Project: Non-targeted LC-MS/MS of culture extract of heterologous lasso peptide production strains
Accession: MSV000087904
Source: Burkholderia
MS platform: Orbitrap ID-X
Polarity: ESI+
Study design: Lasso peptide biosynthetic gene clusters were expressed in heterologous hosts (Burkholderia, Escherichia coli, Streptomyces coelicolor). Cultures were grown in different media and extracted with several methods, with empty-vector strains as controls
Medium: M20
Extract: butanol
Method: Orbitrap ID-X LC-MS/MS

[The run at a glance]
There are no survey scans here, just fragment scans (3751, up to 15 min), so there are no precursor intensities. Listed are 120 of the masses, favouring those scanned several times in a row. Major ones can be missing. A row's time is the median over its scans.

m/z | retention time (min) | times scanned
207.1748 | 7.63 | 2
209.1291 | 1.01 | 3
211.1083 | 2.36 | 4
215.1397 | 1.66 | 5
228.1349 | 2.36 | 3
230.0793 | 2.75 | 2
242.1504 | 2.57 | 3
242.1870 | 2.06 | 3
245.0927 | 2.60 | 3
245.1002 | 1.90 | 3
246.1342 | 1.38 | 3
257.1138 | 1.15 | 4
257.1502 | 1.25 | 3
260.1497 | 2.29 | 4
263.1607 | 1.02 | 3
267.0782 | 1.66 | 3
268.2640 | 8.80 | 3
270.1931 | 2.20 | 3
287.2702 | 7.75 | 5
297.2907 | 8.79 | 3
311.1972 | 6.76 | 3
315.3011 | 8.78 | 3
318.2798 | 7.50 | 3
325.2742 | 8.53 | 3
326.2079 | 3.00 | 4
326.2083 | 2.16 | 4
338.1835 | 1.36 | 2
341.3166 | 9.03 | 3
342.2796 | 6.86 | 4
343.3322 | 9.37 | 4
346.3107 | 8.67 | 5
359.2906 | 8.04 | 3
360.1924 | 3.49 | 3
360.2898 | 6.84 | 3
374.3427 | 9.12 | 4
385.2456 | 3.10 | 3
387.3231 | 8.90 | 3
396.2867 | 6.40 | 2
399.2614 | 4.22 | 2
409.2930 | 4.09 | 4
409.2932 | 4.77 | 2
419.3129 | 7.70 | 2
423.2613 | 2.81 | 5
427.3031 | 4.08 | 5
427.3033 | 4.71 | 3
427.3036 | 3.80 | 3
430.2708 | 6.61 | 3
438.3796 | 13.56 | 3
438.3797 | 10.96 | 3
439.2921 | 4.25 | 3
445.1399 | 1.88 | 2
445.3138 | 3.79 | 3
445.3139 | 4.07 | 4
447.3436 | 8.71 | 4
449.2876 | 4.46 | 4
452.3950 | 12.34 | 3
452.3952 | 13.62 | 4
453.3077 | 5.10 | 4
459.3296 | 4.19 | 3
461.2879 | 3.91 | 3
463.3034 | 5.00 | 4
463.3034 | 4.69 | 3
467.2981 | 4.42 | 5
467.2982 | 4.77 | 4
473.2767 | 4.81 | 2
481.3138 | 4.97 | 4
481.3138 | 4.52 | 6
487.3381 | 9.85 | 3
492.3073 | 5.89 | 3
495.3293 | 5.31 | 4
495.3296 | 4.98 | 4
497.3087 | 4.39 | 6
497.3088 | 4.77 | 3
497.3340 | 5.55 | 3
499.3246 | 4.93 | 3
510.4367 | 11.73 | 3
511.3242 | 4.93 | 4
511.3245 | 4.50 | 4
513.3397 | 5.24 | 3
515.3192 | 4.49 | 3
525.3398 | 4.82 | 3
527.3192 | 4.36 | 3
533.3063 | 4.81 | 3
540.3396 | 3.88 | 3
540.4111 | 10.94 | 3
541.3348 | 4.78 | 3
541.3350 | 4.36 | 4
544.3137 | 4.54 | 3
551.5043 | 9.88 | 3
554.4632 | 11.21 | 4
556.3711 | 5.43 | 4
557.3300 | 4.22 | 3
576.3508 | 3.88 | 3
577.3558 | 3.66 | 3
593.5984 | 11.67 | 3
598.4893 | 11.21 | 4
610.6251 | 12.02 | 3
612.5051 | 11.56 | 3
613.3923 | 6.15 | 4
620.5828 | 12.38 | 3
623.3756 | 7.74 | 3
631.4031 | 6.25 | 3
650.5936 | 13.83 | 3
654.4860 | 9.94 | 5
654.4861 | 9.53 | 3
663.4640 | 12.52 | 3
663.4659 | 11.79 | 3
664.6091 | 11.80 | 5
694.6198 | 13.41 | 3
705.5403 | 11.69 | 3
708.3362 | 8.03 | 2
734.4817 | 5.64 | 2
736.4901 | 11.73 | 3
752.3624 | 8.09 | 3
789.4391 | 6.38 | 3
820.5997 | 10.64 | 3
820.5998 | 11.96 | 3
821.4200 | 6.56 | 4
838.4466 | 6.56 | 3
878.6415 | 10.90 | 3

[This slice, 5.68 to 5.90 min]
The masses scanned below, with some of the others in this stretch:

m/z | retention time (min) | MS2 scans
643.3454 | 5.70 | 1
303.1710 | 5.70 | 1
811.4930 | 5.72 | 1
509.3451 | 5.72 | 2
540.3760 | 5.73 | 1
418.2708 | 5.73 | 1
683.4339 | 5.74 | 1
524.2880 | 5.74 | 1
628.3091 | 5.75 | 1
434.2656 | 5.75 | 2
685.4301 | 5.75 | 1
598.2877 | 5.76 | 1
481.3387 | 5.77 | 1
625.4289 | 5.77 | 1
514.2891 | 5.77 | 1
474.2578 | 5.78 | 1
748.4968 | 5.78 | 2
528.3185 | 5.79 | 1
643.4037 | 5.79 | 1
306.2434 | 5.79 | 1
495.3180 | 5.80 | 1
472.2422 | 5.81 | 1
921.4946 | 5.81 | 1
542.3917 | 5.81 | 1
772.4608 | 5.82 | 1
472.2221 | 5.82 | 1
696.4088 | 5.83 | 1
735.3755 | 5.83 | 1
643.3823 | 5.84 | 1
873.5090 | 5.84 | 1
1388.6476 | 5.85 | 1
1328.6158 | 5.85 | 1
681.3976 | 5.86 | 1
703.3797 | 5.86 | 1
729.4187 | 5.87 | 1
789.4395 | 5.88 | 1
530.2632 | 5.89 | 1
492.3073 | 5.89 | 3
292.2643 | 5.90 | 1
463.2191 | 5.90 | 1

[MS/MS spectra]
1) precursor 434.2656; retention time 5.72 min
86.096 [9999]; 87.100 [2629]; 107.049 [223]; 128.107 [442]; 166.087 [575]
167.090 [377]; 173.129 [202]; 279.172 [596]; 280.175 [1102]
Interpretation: Fragment formulas: 279.172 C15H23N2O3+, 86.096 C5H12N+. Ion formula probably C23H36N3O5+. Confidence 0.51.

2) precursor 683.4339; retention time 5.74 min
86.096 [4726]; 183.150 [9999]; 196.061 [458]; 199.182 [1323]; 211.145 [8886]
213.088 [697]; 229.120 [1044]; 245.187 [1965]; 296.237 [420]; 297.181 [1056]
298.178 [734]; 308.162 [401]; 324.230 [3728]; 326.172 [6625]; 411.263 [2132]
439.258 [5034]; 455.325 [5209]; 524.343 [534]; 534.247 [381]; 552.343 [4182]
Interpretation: Assigned product ions: 211.145 C11H19N2O2+, 183.150 C10H19N2O+. Ion C33H59N6O9+, likely [M+H]+ of C33H58N6O9; structure open. Confidence 0.99.

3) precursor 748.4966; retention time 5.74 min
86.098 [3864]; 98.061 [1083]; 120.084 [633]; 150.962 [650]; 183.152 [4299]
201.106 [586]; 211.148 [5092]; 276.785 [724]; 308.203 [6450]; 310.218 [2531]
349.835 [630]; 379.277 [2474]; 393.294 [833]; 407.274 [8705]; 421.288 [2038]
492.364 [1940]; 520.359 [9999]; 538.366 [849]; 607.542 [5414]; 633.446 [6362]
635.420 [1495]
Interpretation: Ion C38H66N7O8+, likely [M+H]+ of C38H65N7O8; structure open. This scan alone may not settle the call. Confidence 0.82.

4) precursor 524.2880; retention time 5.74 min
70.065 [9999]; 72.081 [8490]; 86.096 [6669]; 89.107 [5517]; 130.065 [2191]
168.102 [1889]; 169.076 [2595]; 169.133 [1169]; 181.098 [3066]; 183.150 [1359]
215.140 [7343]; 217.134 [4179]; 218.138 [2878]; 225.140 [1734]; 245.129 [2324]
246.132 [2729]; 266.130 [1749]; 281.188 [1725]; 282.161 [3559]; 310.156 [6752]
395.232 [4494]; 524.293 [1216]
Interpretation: Small ions: 130.065 C9H8N+, 89.107 C4H13N2+, 86.096 C5H12N+, 72.081 C4H10N+, 70.065 C4H8N+. Commonly read as 130.065 (indole methylene), 86.096 (leucine or isoleucine immonium), 70.065 (proline immonium), though other structures fit. Formula candidates: C28H38N5O5+ 0.10. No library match.

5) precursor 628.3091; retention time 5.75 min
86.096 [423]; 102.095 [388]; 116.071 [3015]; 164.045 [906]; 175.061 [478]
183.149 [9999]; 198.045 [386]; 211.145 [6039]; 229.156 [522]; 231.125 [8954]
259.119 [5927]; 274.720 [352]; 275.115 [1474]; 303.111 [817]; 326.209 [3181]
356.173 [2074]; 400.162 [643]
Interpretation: Assigned product ions: 259.119 C13H15N4O2+, 231.125 C12H15N4O+, 211.145 C11H19N2O2+, 183.149 C10H19N2O+. Ion C30H42N7O8+, likely [M+H]+ of C30H41N7O8; structure open. Confidence 0.85.

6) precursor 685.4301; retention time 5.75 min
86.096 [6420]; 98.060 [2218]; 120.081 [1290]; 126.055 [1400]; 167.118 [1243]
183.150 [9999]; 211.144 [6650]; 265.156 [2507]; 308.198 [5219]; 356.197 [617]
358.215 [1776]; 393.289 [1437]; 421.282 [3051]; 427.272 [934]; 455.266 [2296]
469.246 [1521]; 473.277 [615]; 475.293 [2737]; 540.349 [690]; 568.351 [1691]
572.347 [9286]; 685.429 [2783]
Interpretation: Assigned ions: 211.144 C11H19N2O2+, 183.150 C10H19N2O+. Ion C36H57N6O7+, likely [M+H]+ of C36H56N6O7; structure open. Confidence 0.99. Likely class: Polypeptides.

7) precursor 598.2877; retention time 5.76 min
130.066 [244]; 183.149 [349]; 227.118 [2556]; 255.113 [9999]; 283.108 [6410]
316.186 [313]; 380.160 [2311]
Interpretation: Fragments: 283.108 C16H15N2O3+, 255.113 C15H15N2O2+, 227.118 C14H15N2O+. Ion C30H40N5O8+, likely [M+H]+ of C30H39N5O8; structure open. Confidence 0.78.

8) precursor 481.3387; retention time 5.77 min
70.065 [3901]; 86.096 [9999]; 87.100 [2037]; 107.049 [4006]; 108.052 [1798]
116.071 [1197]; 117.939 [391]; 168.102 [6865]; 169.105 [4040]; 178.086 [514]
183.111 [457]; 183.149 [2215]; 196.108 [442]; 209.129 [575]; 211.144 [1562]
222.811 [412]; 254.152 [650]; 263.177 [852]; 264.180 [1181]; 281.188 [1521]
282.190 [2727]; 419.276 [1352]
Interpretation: Ion C25H45N4O5+, likely [M+NH4]+ of C25H41N3O5; structure open. This scan alone may not settle the call. Confidence 0.71.

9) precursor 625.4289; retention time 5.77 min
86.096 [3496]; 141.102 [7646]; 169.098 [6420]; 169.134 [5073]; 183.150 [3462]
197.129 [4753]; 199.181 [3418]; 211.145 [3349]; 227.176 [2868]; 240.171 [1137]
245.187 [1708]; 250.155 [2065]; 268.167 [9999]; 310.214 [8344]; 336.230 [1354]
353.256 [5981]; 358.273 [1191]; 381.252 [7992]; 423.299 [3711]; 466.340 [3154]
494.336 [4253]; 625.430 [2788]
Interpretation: Ion C31H57N6O7+, likely [M+H]+ of C31H56N6O7; structure open. Confidence 0.99. Likely class: Polypeptides.

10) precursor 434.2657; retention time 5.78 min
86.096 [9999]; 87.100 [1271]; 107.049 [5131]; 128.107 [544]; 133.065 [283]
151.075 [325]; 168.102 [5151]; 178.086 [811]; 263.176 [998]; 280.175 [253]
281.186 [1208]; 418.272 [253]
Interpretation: Fragments: 168.102 C9H14NO2+, 107.049 C7H7O+, 86.096 C5H12N+. Ion C23H36N3O5+, likely [M+H]+ of C23H35N3O5; structure open. Confidence 0.75. Likely class: Carboxylic acids and derivatives.

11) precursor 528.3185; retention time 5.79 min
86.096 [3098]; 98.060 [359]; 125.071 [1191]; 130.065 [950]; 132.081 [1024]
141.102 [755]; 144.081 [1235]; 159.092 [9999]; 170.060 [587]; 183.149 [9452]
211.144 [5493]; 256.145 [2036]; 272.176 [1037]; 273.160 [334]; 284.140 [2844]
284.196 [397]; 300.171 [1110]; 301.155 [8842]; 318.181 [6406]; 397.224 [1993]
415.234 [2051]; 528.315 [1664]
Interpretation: Fragments: 183.149 C10H19N2O+, 159.092 C10H11N2+. Ion C28H42N5O5+, likely [M+H]+ of C28H41N5O5; structure open. Confidence 0.99.

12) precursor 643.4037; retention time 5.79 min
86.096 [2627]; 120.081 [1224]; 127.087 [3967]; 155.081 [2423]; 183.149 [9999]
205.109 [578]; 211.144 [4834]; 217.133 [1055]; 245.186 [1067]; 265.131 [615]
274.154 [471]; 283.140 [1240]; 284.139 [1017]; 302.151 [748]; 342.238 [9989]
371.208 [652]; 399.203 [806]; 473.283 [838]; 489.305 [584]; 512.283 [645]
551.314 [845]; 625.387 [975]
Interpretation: Ion formula probably C30H55N6O9+. Confidence 0.60.

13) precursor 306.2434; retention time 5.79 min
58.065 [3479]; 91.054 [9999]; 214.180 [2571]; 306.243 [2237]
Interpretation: Assigned product ions: 214.180 C12H24NO2+, 91.054 C7H7+, 58.065 C3H8N+. Ion C19H32NO2+, likely [M]+ of C19H32NO2; structure open. Confidence 0.98.
Candidates for C19H32NO2 [M]+, with the chance of each:
C[N+](C)(CCCCCCCCCC(=O)O)Cc1ccccc1 (in silico) 0.21
none of these 0.79

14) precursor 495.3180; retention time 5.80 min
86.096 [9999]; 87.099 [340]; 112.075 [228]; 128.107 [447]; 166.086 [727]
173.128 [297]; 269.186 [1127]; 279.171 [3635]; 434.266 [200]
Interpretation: Small ions: 86.096 C5H12N+. Commonly read as 86.096 (leucine or isoleucine immonium), though other structures fit. Formula candidates: C25H43N4O6+ 0.19. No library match.

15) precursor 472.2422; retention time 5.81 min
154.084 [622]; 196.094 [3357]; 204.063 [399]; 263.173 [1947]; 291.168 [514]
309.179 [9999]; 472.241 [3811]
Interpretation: Fragments: 309.179 C14H26N2NaO4+, 196.094 C8H15NNaO3+. Ion C23H35N3NaO6+, likely [M+Na]+ of C23H35N3O6; structure open. Confidence 0.99.

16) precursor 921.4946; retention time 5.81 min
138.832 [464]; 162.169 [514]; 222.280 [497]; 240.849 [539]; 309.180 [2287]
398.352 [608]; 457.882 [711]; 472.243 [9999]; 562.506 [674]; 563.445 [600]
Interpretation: Comes out with scan 15, and together they fit one molecule, C23H35N3O6, as [M+Na]+ there and [2M+Na]+ here. The ion is then C46H70N6NaO12+.

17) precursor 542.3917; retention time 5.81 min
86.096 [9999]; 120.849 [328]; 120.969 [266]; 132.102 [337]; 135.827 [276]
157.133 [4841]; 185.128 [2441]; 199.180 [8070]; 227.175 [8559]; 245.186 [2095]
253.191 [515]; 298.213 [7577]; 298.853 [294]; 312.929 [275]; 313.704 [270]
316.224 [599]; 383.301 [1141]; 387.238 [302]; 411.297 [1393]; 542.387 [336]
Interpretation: Assigned ions: 298.213 C15H28N3O3+, 227.175 C12H23N2O2+, 199.180 C11H23N2O+, 185.128 C9H17N2O2+, 157.133 C8H17N2O+, 86.096 C5H12N+. Ion C27H52N5O6+, likely [M+H]+ of C27H51N5O6; structure open. Confidence 1.00.

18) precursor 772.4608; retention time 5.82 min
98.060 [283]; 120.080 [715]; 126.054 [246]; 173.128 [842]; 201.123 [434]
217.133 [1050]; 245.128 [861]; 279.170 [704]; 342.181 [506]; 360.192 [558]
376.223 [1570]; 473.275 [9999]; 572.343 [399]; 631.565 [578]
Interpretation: Peaks explained: 245.128 C14H17N2O2+, 217.133 C13H17N2O+. Ion C39H62N7O9+, likely [M+H]+ of C39H61N7O9; structure open. Confidence 0.89. Likely class: Polypeptides.

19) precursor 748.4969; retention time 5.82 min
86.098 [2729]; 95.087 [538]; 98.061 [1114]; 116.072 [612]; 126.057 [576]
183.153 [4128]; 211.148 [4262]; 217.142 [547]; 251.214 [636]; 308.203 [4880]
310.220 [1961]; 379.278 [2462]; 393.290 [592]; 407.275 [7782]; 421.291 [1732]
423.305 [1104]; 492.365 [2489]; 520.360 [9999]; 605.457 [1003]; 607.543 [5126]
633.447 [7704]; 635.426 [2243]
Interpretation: Ion C38H66N7O8+, likely [M+H]+ of C38H65N7O8; structure open. Confidence 0.87. Likely class: Polypeptides. This scan alone may not settle the call.

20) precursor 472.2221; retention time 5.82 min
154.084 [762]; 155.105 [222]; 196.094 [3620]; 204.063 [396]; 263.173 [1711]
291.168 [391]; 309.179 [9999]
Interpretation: Elutes with scan 10, and the two masses fit one molecule, C23H35N3O5, as [M+H]+ there and [M+K]+ here. The ion is then C23H35KN3O5+.

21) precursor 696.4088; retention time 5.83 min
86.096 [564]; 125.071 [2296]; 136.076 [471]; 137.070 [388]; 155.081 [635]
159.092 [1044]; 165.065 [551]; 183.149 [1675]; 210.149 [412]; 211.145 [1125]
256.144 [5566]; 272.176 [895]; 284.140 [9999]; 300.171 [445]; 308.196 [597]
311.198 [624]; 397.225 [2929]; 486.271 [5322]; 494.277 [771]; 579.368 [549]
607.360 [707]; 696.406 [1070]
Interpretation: Small ions: 159.092 C10H11N2+, 86.096 C5H12N+. No confident formula. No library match.

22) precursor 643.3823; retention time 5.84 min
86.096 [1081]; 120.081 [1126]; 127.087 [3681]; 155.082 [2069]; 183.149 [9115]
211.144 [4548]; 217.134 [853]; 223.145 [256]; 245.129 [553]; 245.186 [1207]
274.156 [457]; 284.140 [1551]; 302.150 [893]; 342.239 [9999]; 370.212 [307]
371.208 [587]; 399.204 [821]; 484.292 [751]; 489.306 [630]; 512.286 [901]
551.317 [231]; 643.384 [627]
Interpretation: Fragment formulas: 342.239 C17H32N3O4+, 183.149 C10H19N2O+. Tentatively CCC(C)C(NC(=O)C1CCCN1C(=O)C(Cc1ccccc1)NC(=O)C1CCCN1C(=O)CN)C(=O)NC(CC(C)C)C(=O)O or a related isomer (C33H50N6O7, [M+H]+). Confidence 0.51.
Candidates for C33H50N6O7 [M+H]+, with the chance of each:
CCC(C)C(NC(=O)C1CCCN1C(=O)C(Cc1ccccc1)NC(=O)C1CCCN1C(=O)CN)C(=O)NC(CC(C)C)C(=O)O 0.18
CCC(C)C(NC(=O)C(NC(=O)C1CCCN1C(=O)C(Cc1ccccc1)NC(=O)C1CCCN1C(=O)CN)C(C)CC)C(=O)O 0.10
CC(C)CC(NC(=O)C(CC(C)C)NC(=O)C1CCCN1C(=O)C(Cc1ccccc1)NC(=O)C1CCCN1C(=O)CN)C(=O)O (in silico) 0.03
none of these 0.69

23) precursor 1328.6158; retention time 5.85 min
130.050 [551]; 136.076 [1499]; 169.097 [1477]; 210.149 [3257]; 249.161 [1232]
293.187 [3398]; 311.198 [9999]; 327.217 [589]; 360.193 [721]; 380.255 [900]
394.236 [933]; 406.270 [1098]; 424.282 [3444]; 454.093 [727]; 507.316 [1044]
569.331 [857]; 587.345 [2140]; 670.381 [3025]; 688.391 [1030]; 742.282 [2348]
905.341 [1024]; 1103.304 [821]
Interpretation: Small ions: 169.097 C8H13N2O2+, 136.076 C8H10NO+, 130.050 C5H8NO3+. No confident formula. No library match.

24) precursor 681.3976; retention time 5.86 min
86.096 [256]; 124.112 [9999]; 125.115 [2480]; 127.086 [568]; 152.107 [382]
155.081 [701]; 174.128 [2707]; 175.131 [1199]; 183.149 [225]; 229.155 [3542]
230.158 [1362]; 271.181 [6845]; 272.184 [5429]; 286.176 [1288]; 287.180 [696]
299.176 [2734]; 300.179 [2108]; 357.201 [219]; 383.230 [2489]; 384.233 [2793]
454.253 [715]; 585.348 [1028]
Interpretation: Fragments: 384.233 C27H30NO+, 271.181 C17H23N2O+, 229.155 C11H21N2O3+, 124.112 C8H14N+. Ion C36H53N6O7+, likely [M+H]+ of C36H52N6O7; structure open. Confidence 0.89.

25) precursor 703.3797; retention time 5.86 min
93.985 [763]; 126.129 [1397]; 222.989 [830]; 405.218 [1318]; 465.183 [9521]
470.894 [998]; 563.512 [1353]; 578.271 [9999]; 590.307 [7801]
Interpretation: Comes out with scan 24, and together they fit one molecule, C36H52N6O7, as [M+H]+ there and [M+Na]+ here. So this ion is probably C36H52N6NaO7+.

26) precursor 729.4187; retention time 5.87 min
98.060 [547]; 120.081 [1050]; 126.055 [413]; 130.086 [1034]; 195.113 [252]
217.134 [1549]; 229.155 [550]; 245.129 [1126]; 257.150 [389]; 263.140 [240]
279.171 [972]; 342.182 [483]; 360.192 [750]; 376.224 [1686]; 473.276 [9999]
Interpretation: Fragments: 376.224 C20H30N3O4+, 217.134 C13H17N2O+. Ion C37H57N6O9+, likely [M+H]+ of C37H56N6O9; structure open. Confidence 0.97. Likely class: Polypeptides.

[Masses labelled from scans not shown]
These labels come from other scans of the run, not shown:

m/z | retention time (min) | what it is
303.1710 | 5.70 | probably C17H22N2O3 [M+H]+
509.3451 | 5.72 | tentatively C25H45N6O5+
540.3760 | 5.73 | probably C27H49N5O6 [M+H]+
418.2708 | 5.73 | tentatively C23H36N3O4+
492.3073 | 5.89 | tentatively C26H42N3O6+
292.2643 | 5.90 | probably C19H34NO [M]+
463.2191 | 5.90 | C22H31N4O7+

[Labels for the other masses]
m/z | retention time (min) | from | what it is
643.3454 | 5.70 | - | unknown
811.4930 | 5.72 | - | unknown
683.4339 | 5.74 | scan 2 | probably C33H58N6O9 [M+H]+
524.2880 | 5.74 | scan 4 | unknown
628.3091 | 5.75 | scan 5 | probably C30H41N7O8 [M+H]+
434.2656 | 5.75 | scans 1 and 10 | probably C23H35N3O5 [M+H]+
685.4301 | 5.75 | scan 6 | probably C36H56N6O7 [M+H]+
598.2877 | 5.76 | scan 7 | probably C30H39N5O8 [M+H]+
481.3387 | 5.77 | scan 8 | probably C25H41N3O5 [M+NH4]+
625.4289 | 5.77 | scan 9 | probably C31H56N6O7 [M+H]+
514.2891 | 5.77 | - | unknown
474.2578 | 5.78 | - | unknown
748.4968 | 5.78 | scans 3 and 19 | probably C38H65N7O8 [M+H]+
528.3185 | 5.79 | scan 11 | probably C28H41N5O5 [M+H]+
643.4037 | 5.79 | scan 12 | tentatively C30H55N6O9+
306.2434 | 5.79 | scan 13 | probably C19H32NO2 [M]+
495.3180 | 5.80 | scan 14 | unknown
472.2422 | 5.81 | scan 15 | probably C23H35N3O6 [M+Na]+
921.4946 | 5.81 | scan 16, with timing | probably [2M+Na]+ of the molecule that gives 472.2422 (C23H35N3O6)
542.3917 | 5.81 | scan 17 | probably C27H51N5O6 [M+H]+
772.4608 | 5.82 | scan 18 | probably C39H61N7O9 [M+H]+
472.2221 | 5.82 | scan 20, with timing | probably [M+K]+ of the molecule that gives 434.2656 (C23H35N3O5)
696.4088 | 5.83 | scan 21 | unknown
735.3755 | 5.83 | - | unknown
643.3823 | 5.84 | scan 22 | tentatively CCC(C)C(NC(=O)C1CCCN1C(=O)C(Cc1ccccc1)NC(=O)C1CCCN1C(=O)CN)C(=O)NC(CC(C)C)C(=O)O or an isomer, C33H50N6O7 [M+H]+
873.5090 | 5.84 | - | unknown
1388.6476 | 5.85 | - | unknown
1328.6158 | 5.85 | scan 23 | unknown
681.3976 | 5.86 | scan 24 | probably C36H52N6O7 [M+H]+
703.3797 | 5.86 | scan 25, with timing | probably [M+Na]+ of the molecule that gives 681.3976 (C36H52N6O7)
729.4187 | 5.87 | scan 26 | probably C37H56N6O9 [M+H]+
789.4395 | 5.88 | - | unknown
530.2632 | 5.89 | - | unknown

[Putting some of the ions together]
- At 5.75 min, 2 masses probably come from one molecule, C23H35N3O5: 434.2656 [M+H]+ and 472.2221 [M+K]+.
- At 5.81 min, 2 masses probably come from one molecule, C23H35N3O6: 472.2422 [M+Na]+ and 921.4946 [2M+Na]+.
- At 5.86 min, 2 masses probably come from one molecule, C36H52N6O7: 681.3976 [M+H]+ and 703.3797 [M+Na]+.